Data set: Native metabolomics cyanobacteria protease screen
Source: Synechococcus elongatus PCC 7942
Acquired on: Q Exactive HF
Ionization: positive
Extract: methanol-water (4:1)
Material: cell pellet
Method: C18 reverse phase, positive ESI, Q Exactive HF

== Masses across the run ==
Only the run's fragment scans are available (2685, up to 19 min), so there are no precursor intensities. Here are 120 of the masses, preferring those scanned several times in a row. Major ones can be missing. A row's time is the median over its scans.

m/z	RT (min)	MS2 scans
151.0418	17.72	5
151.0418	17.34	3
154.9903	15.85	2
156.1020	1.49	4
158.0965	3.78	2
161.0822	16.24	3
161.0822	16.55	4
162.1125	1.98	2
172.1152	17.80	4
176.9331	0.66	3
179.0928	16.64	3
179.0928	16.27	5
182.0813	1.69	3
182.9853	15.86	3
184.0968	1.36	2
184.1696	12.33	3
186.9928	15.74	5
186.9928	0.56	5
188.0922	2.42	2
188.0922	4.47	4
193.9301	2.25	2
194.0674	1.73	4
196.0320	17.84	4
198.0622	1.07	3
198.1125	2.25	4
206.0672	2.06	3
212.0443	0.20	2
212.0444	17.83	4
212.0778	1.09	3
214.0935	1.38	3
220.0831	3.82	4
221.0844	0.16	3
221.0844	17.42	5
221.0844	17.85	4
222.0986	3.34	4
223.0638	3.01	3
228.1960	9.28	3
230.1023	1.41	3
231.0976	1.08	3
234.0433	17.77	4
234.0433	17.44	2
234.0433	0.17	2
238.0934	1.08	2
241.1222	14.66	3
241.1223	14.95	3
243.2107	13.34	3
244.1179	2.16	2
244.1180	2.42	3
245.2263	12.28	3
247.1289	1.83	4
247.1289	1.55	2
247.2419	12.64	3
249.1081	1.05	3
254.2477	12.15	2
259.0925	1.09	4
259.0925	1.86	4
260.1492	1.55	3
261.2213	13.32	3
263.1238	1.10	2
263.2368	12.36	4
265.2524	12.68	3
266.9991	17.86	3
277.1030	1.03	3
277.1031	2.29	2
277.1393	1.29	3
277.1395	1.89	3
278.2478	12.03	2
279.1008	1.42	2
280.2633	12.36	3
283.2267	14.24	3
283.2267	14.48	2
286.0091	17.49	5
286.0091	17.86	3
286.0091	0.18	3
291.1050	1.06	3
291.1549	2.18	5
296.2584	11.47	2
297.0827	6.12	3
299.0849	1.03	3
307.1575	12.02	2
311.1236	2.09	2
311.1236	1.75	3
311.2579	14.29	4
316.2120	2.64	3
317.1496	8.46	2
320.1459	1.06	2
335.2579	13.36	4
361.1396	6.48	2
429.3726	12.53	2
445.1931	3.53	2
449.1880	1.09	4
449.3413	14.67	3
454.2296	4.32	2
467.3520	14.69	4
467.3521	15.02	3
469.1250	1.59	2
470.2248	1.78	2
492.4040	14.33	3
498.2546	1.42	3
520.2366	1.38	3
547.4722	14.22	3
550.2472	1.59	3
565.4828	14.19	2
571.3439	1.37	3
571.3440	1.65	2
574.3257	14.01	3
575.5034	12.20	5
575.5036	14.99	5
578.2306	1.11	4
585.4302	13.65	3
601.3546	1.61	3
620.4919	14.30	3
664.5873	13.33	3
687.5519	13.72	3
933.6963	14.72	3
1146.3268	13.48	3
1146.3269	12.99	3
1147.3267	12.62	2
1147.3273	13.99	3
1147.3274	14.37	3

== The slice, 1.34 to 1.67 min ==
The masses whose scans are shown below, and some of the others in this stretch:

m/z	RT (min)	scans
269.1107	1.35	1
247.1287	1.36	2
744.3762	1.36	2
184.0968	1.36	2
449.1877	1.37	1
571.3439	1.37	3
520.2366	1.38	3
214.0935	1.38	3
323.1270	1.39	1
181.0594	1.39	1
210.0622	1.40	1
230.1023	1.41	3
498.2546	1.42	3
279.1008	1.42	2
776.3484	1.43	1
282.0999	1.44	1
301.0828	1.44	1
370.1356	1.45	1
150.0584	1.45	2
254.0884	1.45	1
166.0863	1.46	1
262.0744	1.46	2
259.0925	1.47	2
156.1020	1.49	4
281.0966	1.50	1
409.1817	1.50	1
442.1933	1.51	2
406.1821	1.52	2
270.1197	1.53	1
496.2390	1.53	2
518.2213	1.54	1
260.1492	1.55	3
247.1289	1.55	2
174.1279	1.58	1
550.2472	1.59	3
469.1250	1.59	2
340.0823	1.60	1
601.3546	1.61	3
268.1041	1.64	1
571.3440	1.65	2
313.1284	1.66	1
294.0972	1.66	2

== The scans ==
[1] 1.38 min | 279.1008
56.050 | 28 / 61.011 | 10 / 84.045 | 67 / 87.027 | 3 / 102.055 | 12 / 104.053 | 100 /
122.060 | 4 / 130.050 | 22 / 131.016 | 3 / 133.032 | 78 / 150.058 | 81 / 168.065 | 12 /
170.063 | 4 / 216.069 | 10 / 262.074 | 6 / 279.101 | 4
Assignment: gamma-Glutamylmethionine, C10H18N2O5S, [M+H]+, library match (level 2). SMILES CSCCC(N=C(O)CCC(N)C(=O)O)C(=O)O.
Fragment ions:
  m/z 56.050 C3H6N+
  m/z 61.011 C2H5S+
  m/z 84.045 C4H6NO+
  m/z 87.027 C4H7S+
  m/z 102.055 C4H8NO2+ (piece *CCC(N)C(=O)O)
  m/z 104.053 C4H10NS+
  m/z 122.060 C7H8NO+
  m/z 130.050 C5H8NO3+
  m/z 131.016 C5H7O2S+
  m/z 133.032 C5H9O2S+ (piece *C(CCSC)C(=O)O)
  m/z 150.058 C5H12NO2S+
  m/z 168.065 C8H10NO3+
  m/z 170.063 C8H12NOS+
  m/z 216.069 C9H14NO3S+ loss of CH5NO2
  m/z 262.074 C10H16NO5S+ loss of NH3
  m/z 279.101 precursor

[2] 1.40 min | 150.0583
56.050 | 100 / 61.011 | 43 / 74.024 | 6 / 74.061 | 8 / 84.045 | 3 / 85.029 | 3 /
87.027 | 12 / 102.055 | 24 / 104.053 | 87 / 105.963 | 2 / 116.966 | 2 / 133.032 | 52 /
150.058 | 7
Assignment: C5H11NO2S, seen as [M+H]+. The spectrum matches Methionine, CSCCC(N)C(=O)O (MSI level 2).
Fragment ions:
  m/z 56.050 C3H6N+ loss of C2H6O2S
  m/z 61.011 C2H5S+ loss of C3H7NO2
  m/z 74.024 C2H4NO2+ loss of C3H8S
  m/z 74.061 C3H8NO+ loss of C2H4OS
  m/z 84.045 C4H6NO+
  m/z 85.029 C4H5O2+
  m/z 87.027 C4H7S+ loss of CH5NO2
  m/z 102.055 C4H8NO2+ loss of CH4S
  m/z 104.053 C4H10NS+ loss of CH2O2
  m/z 133.032 C5H9O2S+ loss of NH3
  m/z 150.058 precursor

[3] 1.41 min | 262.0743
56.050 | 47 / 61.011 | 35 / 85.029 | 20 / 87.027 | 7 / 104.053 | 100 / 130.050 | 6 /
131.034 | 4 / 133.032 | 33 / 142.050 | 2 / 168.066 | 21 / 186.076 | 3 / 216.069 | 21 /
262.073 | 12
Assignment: Elutes with scan 1, and the two masses fit one molecule, C10H18N2O5S, as [M+H]+ there and [M+H-NH3]+ here. The ion is then C10H16NO5S+.
Possible structures for C10H15NO5S [M+H]+ (probability):
  CSCCC(NC(=O)C1CCC(=O)O1)C(=O)O (in silico), p=0.05
  CSCCC(NC(=O)C1=COCCO1)C(=O)O, p=0.05
  CSCCC(NC(=O)CCC(=O)C=O)C(=O)O (in silico), p=0.04
  none of these, p=0.86
Fragment ions:
  m/z 56.050 C3H6N+
  m/z 61.011 C2H5S+
  m/z 85.029 C4H5O2+
  m/z 87.027 C4H7S+
  m/z 104.053 C4H10NS+
  m/z 130.050 C5H8NO3+
  m/z 131.034 C5H7O4+
  m/z 133.032 C5H9O2S+
  m/z 168.066 C8H10NO3+ loss of C2H6O2S
  m/z 216.069 C9H14NO3S+ loss of CH2O2
  m/z 262.073 precursor

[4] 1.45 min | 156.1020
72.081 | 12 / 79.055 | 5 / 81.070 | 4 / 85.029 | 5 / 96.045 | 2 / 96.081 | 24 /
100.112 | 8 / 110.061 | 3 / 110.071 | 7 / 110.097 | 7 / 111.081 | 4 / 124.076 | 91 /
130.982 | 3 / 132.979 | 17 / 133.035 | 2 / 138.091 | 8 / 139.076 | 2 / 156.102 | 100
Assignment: Ion formula C8H14NO2+; adduct and structure open. (p = 1.00).
Fragment ions:
  m/z 72.081 C4H10N+ loss of C4H4O2
  m/z 79.055 C6H7+ loss of C2H7NO2
  m/z 81.070 C6H9+ loss of C2H5NO2
  m/z 85.029 C4H5O2+ loss of C4H9N
  m/z 96.081 C6H10N+ loss of C2H4O2
  m/z 100.112 C6H14N+ loss of C2O2
  m/z 110.097 C7H12N+ loss of CH2O2
  m/z 111.081 C7H11O+ loss of CH3NO
  m/z 124.076 C7H10NO+ loss of CH4O
  m/z 138.091 C8H12NO+ loss of H2O
  m/z 156.102 precursor

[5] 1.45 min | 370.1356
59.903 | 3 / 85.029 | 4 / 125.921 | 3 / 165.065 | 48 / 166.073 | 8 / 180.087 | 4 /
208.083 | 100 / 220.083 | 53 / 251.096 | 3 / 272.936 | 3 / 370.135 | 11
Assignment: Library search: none. Ranked ion formulas (unconfirmed): C14H28NO6S2+, score 0.64; C14H20N5O7+, score 0.17. Top candidate: [M+H]+ of C14H27NO6S2. If C14H28NO6S2+: peaks explained: 220.083 C9H18NOS2+, 208.083 C8H18NOS2+, 166.073 C6H16NS2+, 85.029 C4H5O2+. Mass differences fit C6H10O5 to 208.083.

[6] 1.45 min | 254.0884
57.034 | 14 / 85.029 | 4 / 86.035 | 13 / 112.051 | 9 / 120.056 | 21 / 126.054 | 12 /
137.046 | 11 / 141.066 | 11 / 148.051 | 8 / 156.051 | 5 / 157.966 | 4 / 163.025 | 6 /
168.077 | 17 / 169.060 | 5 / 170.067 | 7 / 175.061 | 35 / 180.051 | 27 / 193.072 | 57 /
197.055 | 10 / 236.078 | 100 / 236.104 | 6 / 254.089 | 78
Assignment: Likely formula C9H11N5O4 ([M+H]+, ion C9H12N5O4+). (p = 0.99). Likely class: Pteridines and derivatives.
Possible structures for C9H11N5O4 [M+H]+ (probability):
  CCC(=O)C1=Nc2c([nH]c(N)nc2=O)N(O)C1O (in silico), p=0.07
  CC(O)C(O)C1=NC2=NC(=N)NC(=O)C2NC1=O, p=0.04
  CC(O)C(=O)C1=Nc2c([nH]c(N)nc2=O)NC1O (in silico), p=0.04
  none of these, p=0.85
Fragment ions:
  m/z 57.034 C3H5O+
  m/z 85.029 C4H5O2+
  m/z 112.051 C4H6N3O+
  m/z 120.056 C6H6N3+
  m/z 126.054 C4H6N4O+•
  m/z 137.046 C5H5N4O+
  m/z 141.066 C6H9N2O2+
  m/z 148.051 C7H6N3O+
  m/z 168.077 C7H10N3O2+ loss of C2H2N2O2
  m/z 169.060 C7H9N2O3+ loss of C2H3N3O
  m/z 170.067 C5H8N5O2+ loss of C4H4O2
  m/z 175.061 C8H7N4O+ loss of CH5NO3
  m/z 180.051 C6H6N5O2+ loss of C3H6O2
  m/z 193.072 C8H9N4O2+ loss of CH3NO2
  m/z 197.055 C6H7N5O3+•
  m/z 236.078 C9H10N5O3+ loss of H2O
  m/z 254.089 precursor

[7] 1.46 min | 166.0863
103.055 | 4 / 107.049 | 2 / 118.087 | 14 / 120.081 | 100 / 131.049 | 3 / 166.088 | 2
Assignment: Ion formula C9H12NO2+; adduct and structure open. (p = 1.00). Likely class: Carboxylic acids and derivatives.
Fragment ions:
  m/z 120.081 C8H10N+ loss of CH2O2
  m/z 166.088 precursor

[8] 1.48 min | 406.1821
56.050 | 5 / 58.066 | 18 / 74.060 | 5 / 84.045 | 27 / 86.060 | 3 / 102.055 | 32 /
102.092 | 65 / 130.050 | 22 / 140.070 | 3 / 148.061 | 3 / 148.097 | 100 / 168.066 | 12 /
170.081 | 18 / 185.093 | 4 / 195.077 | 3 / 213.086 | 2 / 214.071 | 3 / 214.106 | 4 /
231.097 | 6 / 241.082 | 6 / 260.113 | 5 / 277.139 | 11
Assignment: Likely formula C16H27N3O9 ([M+H]+, ion C16H28N3O9+). (p = 0.97).
Fragment ions:
  m/z 56.050 C3H6N+
  m/z 58.066 C3H8N+
  m/z 74.060 C3H8NO+
  m/z 84.045 C4H6NO+
  m/z 102.055 C4H8NO2+
  m/z 102.092 C5H12NO+
  m/z 130.050 C5H8NO3+
  m/z 148.097 C6H14NO3+
  m/z 168.066 C8H10NO3+
  m/z 170.081 C8H12NO3+
  m/z 241.082 C10H13N2O5+
  m/z 260.113 C11H18NO6+

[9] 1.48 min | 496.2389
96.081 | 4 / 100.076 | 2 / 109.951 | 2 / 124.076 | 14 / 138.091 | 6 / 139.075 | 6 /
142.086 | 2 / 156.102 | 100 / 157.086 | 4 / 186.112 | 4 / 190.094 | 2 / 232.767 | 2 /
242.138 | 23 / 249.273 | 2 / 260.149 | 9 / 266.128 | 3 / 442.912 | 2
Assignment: Best ion formula, uncertain: C21H38NO12+. (p = 0.73).
Fragment ions:
  m/z 124.076 C7H10NO+
  m/z 138.091 C8H12NO+
  m/z 139.075 C8H11O2+
  m/z 156.102 C8H14NO2+
  m/z 242.138 C12H20NO4+
  m/z 260.149 C12H22NO5+

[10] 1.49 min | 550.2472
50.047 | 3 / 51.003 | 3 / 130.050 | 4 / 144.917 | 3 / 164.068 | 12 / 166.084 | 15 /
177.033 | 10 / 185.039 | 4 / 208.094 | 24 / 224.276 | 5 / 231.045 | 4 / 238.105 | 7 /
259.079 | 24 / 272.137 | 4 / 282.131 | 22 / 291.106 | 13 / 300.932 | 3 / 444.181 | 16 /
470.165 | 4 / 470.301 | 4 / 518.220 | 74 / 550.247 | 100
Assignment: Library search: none. Ranked ion formulas (unconfirmed): C28H40NO8S+, score 0.24. Low-mass fragments fit 130.050 C5H8NO3+.

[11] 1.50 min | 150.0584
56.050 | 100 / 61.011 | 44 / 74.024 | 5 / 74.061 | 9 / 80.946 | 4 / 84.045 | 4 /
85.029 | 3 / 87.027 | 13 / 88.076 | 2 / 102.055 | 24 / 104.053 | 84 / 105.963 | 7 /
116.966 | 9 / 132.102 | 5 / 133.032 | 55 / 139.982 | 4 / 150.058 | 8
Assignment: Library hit: Methionine; C5H11NO2S; [M+H]+; CSCCC(N)C(=O)O. Class: Organic acids and derivatives > Carboxylic acids and derivatives.
Fragment ions:
  m/z 56.050 C3H6N+ loss of C2H6O2S
  m/z 61.011 C2H5S+ loss of C3H7NO2
  m/z 74.024 C2H4NO2+ loss of C3H8S
  m/z 74.061 C3H8NO+ loss of C2H4OS
  m/z 84.045 C4H6NO+
  m/z 85.029 C4H5O2+
  m/z 87.027 C4H7S+ loss of CH5NO2
  m/z 102.055 C4H8NO2+ loss of CH4S
  m/z 104.053 C4H10NS+ loss of CH2O2
  m/z 133.032 C5H9O2S+ loss of NH3
  m/z 150.058 precursor

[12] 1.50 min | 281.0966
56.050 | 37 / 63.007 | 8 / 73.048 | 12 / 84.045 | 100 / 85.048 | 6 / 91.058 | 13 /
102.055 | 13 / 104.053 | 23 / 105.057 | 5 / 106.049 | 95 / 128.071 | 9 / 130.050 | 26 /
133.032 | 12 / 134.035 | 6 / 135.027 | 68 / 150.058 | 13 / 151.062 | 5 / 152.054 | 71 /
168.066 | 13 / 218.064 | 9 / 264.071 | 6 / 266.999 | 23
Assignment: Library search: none. Formula: undetermined. Mass differences fit C5H7NO3 to 152.054. Low-mass fragments fit 168.066 C8H10NO3+, 130.050 C5H8NO3+, 128.071 C6H10NO2+, 102.055 C4H8NO2+, 84.045 C4H6NO+.

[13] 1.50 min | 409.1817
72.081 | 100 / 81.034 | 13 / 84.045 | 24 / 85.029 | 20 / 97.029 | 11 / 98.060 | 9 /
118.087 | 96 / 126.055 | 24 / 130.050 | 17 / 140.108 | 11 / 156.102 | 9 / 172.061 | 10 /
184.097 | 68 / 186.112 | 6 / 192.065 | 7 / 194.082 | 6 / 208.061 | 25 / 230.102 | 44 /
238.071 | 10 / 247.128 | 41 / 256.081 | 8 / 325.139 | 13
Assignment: Likely formula C16H28N2O10 ([M+H]+, ion C16H29N2O10+). (p = 0.97).
Fragment ions:
  m/z 72.081 C4H10N+
  m/z 81.034 C5H5O+
  m/z 84.045 C4H6NO+
  m/z 85.029 C4H5O2+
  m/z 97.029 C5H5O2+
  m/z 98.060 C5H8NO+
  m/z 118.087 C5H12NO2+
  m/z 126.055 C6H8NO2+
  m/z 130.050 C5H8NO3+
  m/z 140.108 C8H14NO+
  m/z 156.102 C8H14NO2+
  m/z 172.061 C7H10NO4+
  m/z 184.097 C9H14NO3+
  m/z 186.112 C9H16NO3+
  m/z 192.065 C10H10NO3+
  m/z 194.082 C10H12NO3+
  m/z 208.061 C10H10NO4+
  m/z 230.102 C10H16NO5+

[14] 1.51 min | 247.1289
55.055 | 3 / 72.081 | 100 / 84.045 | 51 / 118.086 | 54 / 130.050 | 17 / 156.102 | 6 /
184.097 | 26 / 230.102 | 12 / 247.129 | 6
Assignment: Ion formula C10H19N2O5+; adduct and structure open. (p = 1.00). Likely class: Carboxylic acids and derivatives.
Fragment ions:
  m/z 72.081 C4H10N+
  m/z 84.045 C4H6NO+
  m/z 118.086 C5H12NO2+
  m/z 130.050 C5H8NO3+
  m/z 156.102 C8H14NO2+ loss of C2H5NO3
  m/z 184.097 C9H14NO3+ loss of CH5NO2
  m/z 230.102 C10H16NO5+ loss of NH3
  m/z 247.129 precursor

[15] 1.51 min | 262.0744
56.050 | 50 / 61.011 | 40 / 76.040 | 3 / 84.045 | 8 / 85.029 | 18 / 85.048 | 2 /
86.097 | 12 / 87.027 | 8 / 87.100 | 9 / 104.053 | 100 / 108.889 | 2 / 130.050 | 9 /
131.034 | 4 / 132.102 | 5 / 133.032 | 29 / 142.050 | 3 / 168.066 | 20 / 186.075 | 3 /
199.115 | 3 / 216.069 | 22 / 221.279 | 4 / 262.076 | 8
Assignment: Elutes with scan 1, and the two masses fit one molecule, C10H18N2O5S, as [M+H]+ there and [M+H-NH3]+ here. So this ion is probably C10H16NO5S+.
Possible structures for C10H15NO5S [M+H]+ (probability):
  CSCCC(NC(=O)C1CCC(=O)O1)C(=O)O (in silico), p=0.05
  CSCCC(NC(=O)C1=COCCO1)C(=O)O, p=0.05
  CSCCC(NC(=O)CCC(=O)C=O)C(=O)O (in silico), p=0.04
  none of these, p=0.86
Fragment ions:
  m/z 56.050 C3H6N+
  m/z 61.011 C2H5S+
  m/z 84.045 C4H6NO+
  m/z 85.029 C4H5O2+
  m/z 86.097 C5H12N+
  m/z 87.027 C4H7S+
  m/z 104.053 C4H10NS+
  m/z 130.050 C5H8NO3+
  m/z 131.034 C5H7O4+
  m/z 132.102 C6H14NO2+
  m/z 133.032 C5H9O2S+
  m/z 168.066 C8H10NO3+ loss of C2H6O2S
  m/z 216.069 C9H14NO3S+ loss of CH2O2
  m/z 262.076 precursor

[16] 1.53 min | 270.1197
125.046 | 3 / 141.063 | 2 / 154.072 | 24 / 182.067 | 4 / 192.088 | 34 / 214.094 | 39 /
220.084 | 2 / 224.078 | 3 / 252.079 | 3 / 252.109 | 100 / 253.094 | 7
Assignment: Likely formula C10H15N5O4 ([M+H]+, ion C10H16N5O4+). (p = 0.94).
Fragment ions:
  m/z 154.072 C5H8N5O+
  m/z 182.067 C6H8N5O2+ loss of C4H8O2
  m/z 192.088 C8H10N5O+ loss of C2H6O3
  m/z 214.094 C7H12N5O3+ loss of C3H4O
  m/z 252.109 C10H14N5O3+ loss of H2O
  m/z 253.094 C10H13N4O4+ loss of NH3

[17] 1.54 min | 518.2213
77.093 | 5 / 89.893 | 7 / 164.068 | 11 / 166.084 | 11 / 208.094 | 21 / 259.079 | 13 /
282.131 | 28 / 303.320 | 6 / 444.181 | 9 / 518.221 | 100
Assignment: Best ion formula, uncertain: C21H37NNaO12+. (p = 0.72). Likely class: Organooxygen compounds. This ion alone may not settle the call.
Fragment ions:
  m/z 164.068 C7H11NNaO2+
  m/z 166.084 C7H13NNaO2+
  m/z 208.094 C9H15NNaO3+
  m/z 259.079 C9H16NaO7+
  m/z 282.131 C12H21NNaO5+
  m/z 518.221 precursor

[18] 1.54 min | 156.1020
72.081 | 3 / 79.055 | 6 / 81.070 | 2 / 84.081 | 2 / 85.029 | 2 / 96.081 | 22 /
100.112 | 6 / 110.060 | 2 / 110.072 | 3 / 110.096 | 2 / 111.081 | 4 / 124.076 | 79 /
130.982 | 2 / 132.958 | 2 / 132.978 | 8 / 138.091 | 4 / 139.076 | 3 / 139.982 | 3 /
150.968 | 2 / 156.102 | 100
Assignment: Ion formula C8H14NO2+; adduct and structure open. (p = 1.00).
Fragment ions:
  m/z 79.055 C6H7+ loss of C2H7NO2
  m/z 96.081 C6H10N+ loss of C2H4O2
  m/z 100.112 C6H14N+ loss of C2O2
  m/z 111.081 C7H11O+ loss of CH3NO
  m/z 124.076 C7H10NO+ loss of CH4O
  m/z 138.091 C8H12NO+ loss of H2O
  m/z 156.102 precursor

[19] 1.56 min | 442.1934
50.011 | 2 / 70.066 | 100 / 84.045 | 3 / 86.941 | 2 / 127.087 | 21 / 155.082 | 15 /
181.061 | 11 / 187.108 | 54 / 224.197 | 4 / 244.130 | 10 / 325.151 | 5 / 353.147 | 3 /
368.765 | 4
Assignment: Likely formula C18H27N5O8 ([M+H]+, ion C18H28N5O8+). (p = 0.84).
Possible structures for C18H27N5O8 [M+H]+ (probability):
  CC(NC(=O)C1CCCN1C(=O)CNC(=O)C(CO)NC(=O)C1CCC(=O)N1)C(=O)O (in silico), p=0.18
  none of these, p=0.82
Fragment ions:
  m/z 70.066 C4H8N+
  m/z 127.087 C6H11N2O+
  m/z 155.082 C7H11N2O2+
  m/z 181.061 C8H9N2O3+
  m/z 187.108 C8H15N2O3+
  m/z 244.130 C10H18N3O4+
  m/z 325.151 C14H21N4O5+

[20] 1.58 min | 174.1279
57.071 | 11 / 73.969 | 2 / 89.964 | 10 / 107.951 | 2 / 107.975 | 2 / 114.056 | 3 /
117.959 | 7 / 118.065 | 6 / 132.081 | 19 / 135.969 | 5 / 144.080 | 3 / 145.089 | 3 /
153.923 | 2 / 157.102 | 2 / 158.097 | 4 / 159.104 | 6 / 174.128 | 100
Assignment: Tentatively 2,2,4-Trimethyl-1,2-dihydroquinoline, CC1=CC(C)(C)Nc2ccccc21 (C12H15N, [M+H]+). (p = 0.64).
Possible structures for C12H15N [M+H]+ (probability):
  2,2,4-Trimethyl-1,2-dihydroquinoline, CC1=CC(C)(C)Nc2ccccc21, p=0.64
  3-tert-butyl-1H-indole, CC(C)(C)c1c[nH]c2ccccc12, p=0.06
  2-tert-butyl-3H-indole, CC(C)(C)C1=Nc2ccccc2C1, p=0.04
  none of these, p=0.26
Fragment ions:
  m/z 57.071 C4H9+
  m/z 118.065 C8H8N+ loss of C4H8
  m/z 132.081 C9H10N+ loss of C3H6
  m/z 145.089 C10H11N+•
  m/z 157.102 C12H13+ loss of NH3
  m/z 158.097 C11H12N+ loss of CH4
  m/z 159.104 C11H13N+•
  m/z 174.128 precursor

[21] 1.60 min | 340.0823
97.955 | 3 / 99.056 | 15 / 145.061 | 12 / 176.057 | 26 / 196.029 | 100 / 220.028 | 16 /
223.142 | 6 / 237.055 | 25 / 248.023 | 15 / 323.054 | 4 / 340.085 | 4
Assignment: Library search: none. Ranked ion formulas (unconfirmed): C16H16ClN3NaO2+, score 0.14. Low-mass fragments fit 145.061 C5H9N2O3+, 99.056 C4H7N2O+.

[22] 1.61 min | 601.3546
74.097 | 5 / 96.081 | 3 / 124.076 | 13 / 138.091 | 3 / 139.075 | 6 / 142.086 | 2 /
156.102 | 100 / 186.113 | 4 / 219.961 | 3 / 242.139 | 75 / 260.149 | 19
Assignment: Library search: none. Ranked ion formulas (unconfirmed): C26H53N2O13+, score 0.28. Low-mass fragments fit 156.102 C8H14NO2+, 124.076 C7H10NO+.

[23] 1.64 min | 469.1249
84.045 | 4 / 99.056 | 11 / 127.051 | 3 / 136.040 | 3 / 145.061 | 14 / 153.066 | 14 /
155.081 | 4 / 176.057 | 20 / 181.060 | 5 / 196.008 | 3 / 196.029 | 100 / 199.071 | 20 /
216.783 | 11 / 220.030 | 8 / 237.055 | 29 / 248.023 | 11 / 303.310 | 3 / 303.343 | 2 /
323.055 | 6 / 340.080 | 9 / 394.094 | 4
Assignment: Likely formula C16H20N8O7S ([M+H]+, ion C16H21N8O7S+). (p = 0.89). Likely class: Carboxylic acids and derivatives.
Possible structures for C16H20N8O7S [M+H]+ (probability):
  NC(CCC(=O)NC(CSc1nc2nccnc2c(=O)n1N)C(=O)NCC(=O)O)C(=O)O (in silico), p=0.15
  Nc1nc2nc(SCC(NC(=O)CCC(N)C(=O)O)C(=O)NCC(=O)O)cnc2c(=O)[nH]1 (in silico), p=0.04
  Nc1nc2ncc(SCC(NC(=O)CCC(N)C(=O)O)C(=O)NCC(=O)O)nc2c(=O)[nH]1 (in silico), p=0.03
  none of these, p=0.78
Fragment ions:
  m/z 84.045 C4H6NO+
  m/z 99.056 C4H7N2O+
  m/z 145.061 C5H9N2O3+
  m/z 153.066 C7H9N2O2+
  m/z 176.057 C7H6N5O+
  m/z 181.060 C8H9N2O3+
  m/z 199.071 C8H11N2O4+
  m/z 220.030 C8H6N5OS+
  m/z 340.080 C14H10N7O4+

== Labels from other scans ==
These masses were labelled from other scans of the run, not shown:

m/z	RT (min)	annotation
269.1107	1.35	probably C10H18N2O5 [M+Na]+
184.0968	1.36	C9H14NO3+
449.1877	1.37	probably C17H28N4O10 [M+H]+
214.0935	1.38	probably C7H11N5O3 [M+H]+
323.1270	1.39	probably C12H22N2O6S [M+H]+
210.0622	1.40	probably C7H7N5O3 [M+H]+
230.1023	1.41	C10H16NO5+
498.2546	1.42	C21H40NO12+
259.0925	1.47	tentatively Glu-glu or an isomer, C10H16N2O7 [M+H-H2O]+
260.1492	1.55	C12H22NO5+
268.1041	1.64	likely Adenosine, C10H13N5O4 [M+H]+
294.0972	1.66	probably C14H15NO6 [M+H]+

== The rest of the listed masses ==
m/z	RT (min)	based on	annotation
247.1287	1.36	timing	probably [M+H]+ of the molecule that gives 269.1107 (C10H18N2O5)
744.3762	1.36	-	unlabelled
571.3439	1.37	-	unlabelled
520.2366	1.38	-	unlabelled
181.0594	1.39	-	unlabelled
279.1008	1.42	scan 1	putatively gamma-Glutamylmethionine, C10H18N2O5S [M+H]+
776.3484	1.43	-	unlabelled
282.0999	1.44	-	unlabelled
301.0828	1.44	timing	probably [M+Na]+ of the molecule that gives 279.1008 (putatively gamma-Glutamylmethionine)
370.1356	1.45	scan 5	unlabelled
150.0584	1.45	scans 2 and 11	putatively Methionine, C5H11NO2S [M+H]+
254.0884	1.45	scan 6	probably C9H11N5O4 [M+H]+
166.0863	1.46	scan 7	C9H12NO2+
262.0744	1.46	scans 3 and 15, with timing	probably [M+H-NH3]+ of the molecule that gives 279.1008 (putatively gamma-Glutamylmethionine)
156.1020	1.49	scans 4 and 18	C8H14NO2+
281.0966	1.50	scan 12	unlabelled
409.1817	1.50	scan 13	probably C16H28N2O10 [M+H]+
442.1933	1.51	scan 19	probably C18H27N5O8 [M+H]+
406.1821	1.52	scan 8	probably C16H27N3O9 [M+H]+
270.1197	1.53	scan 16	probably C10H15N5O4 [M+H]+
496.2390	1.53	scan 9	tentatively C21H38NO12+
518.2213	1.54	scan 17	tentatively C21H37NNaO12+
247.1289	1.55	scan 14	C10H19N2O5+
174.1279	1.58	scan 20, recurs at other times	tentatively 2,2,4-Trimethyl-1,2-dihydroquinoline, C12H15N [M+H]+, usually a lab contaminant (perhaps background, or a peak's tail)
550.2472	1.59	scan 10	unlabelled
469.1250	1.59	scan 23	probably C16H20N8O7S [M+H]+
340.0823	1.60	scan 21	unlabelled
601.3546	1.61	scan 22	unlabelled
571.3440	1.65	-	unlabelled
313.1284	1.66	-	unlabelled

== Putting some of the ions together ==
- At 1.35 min, 2 masses probably come from one molecule, C10H18N2O5: 269.1107 [M+Na]+ and 247.1287 [M+H]+.
- At 1.42 min, 3 masses probably come from one molecule, putatively gamma-Glutamylmethionine (C10H18N2O5S): 279.1008 [M+H]+, 301.0828 [M+Na]+ and 262.0744 [M+H-NH3]+.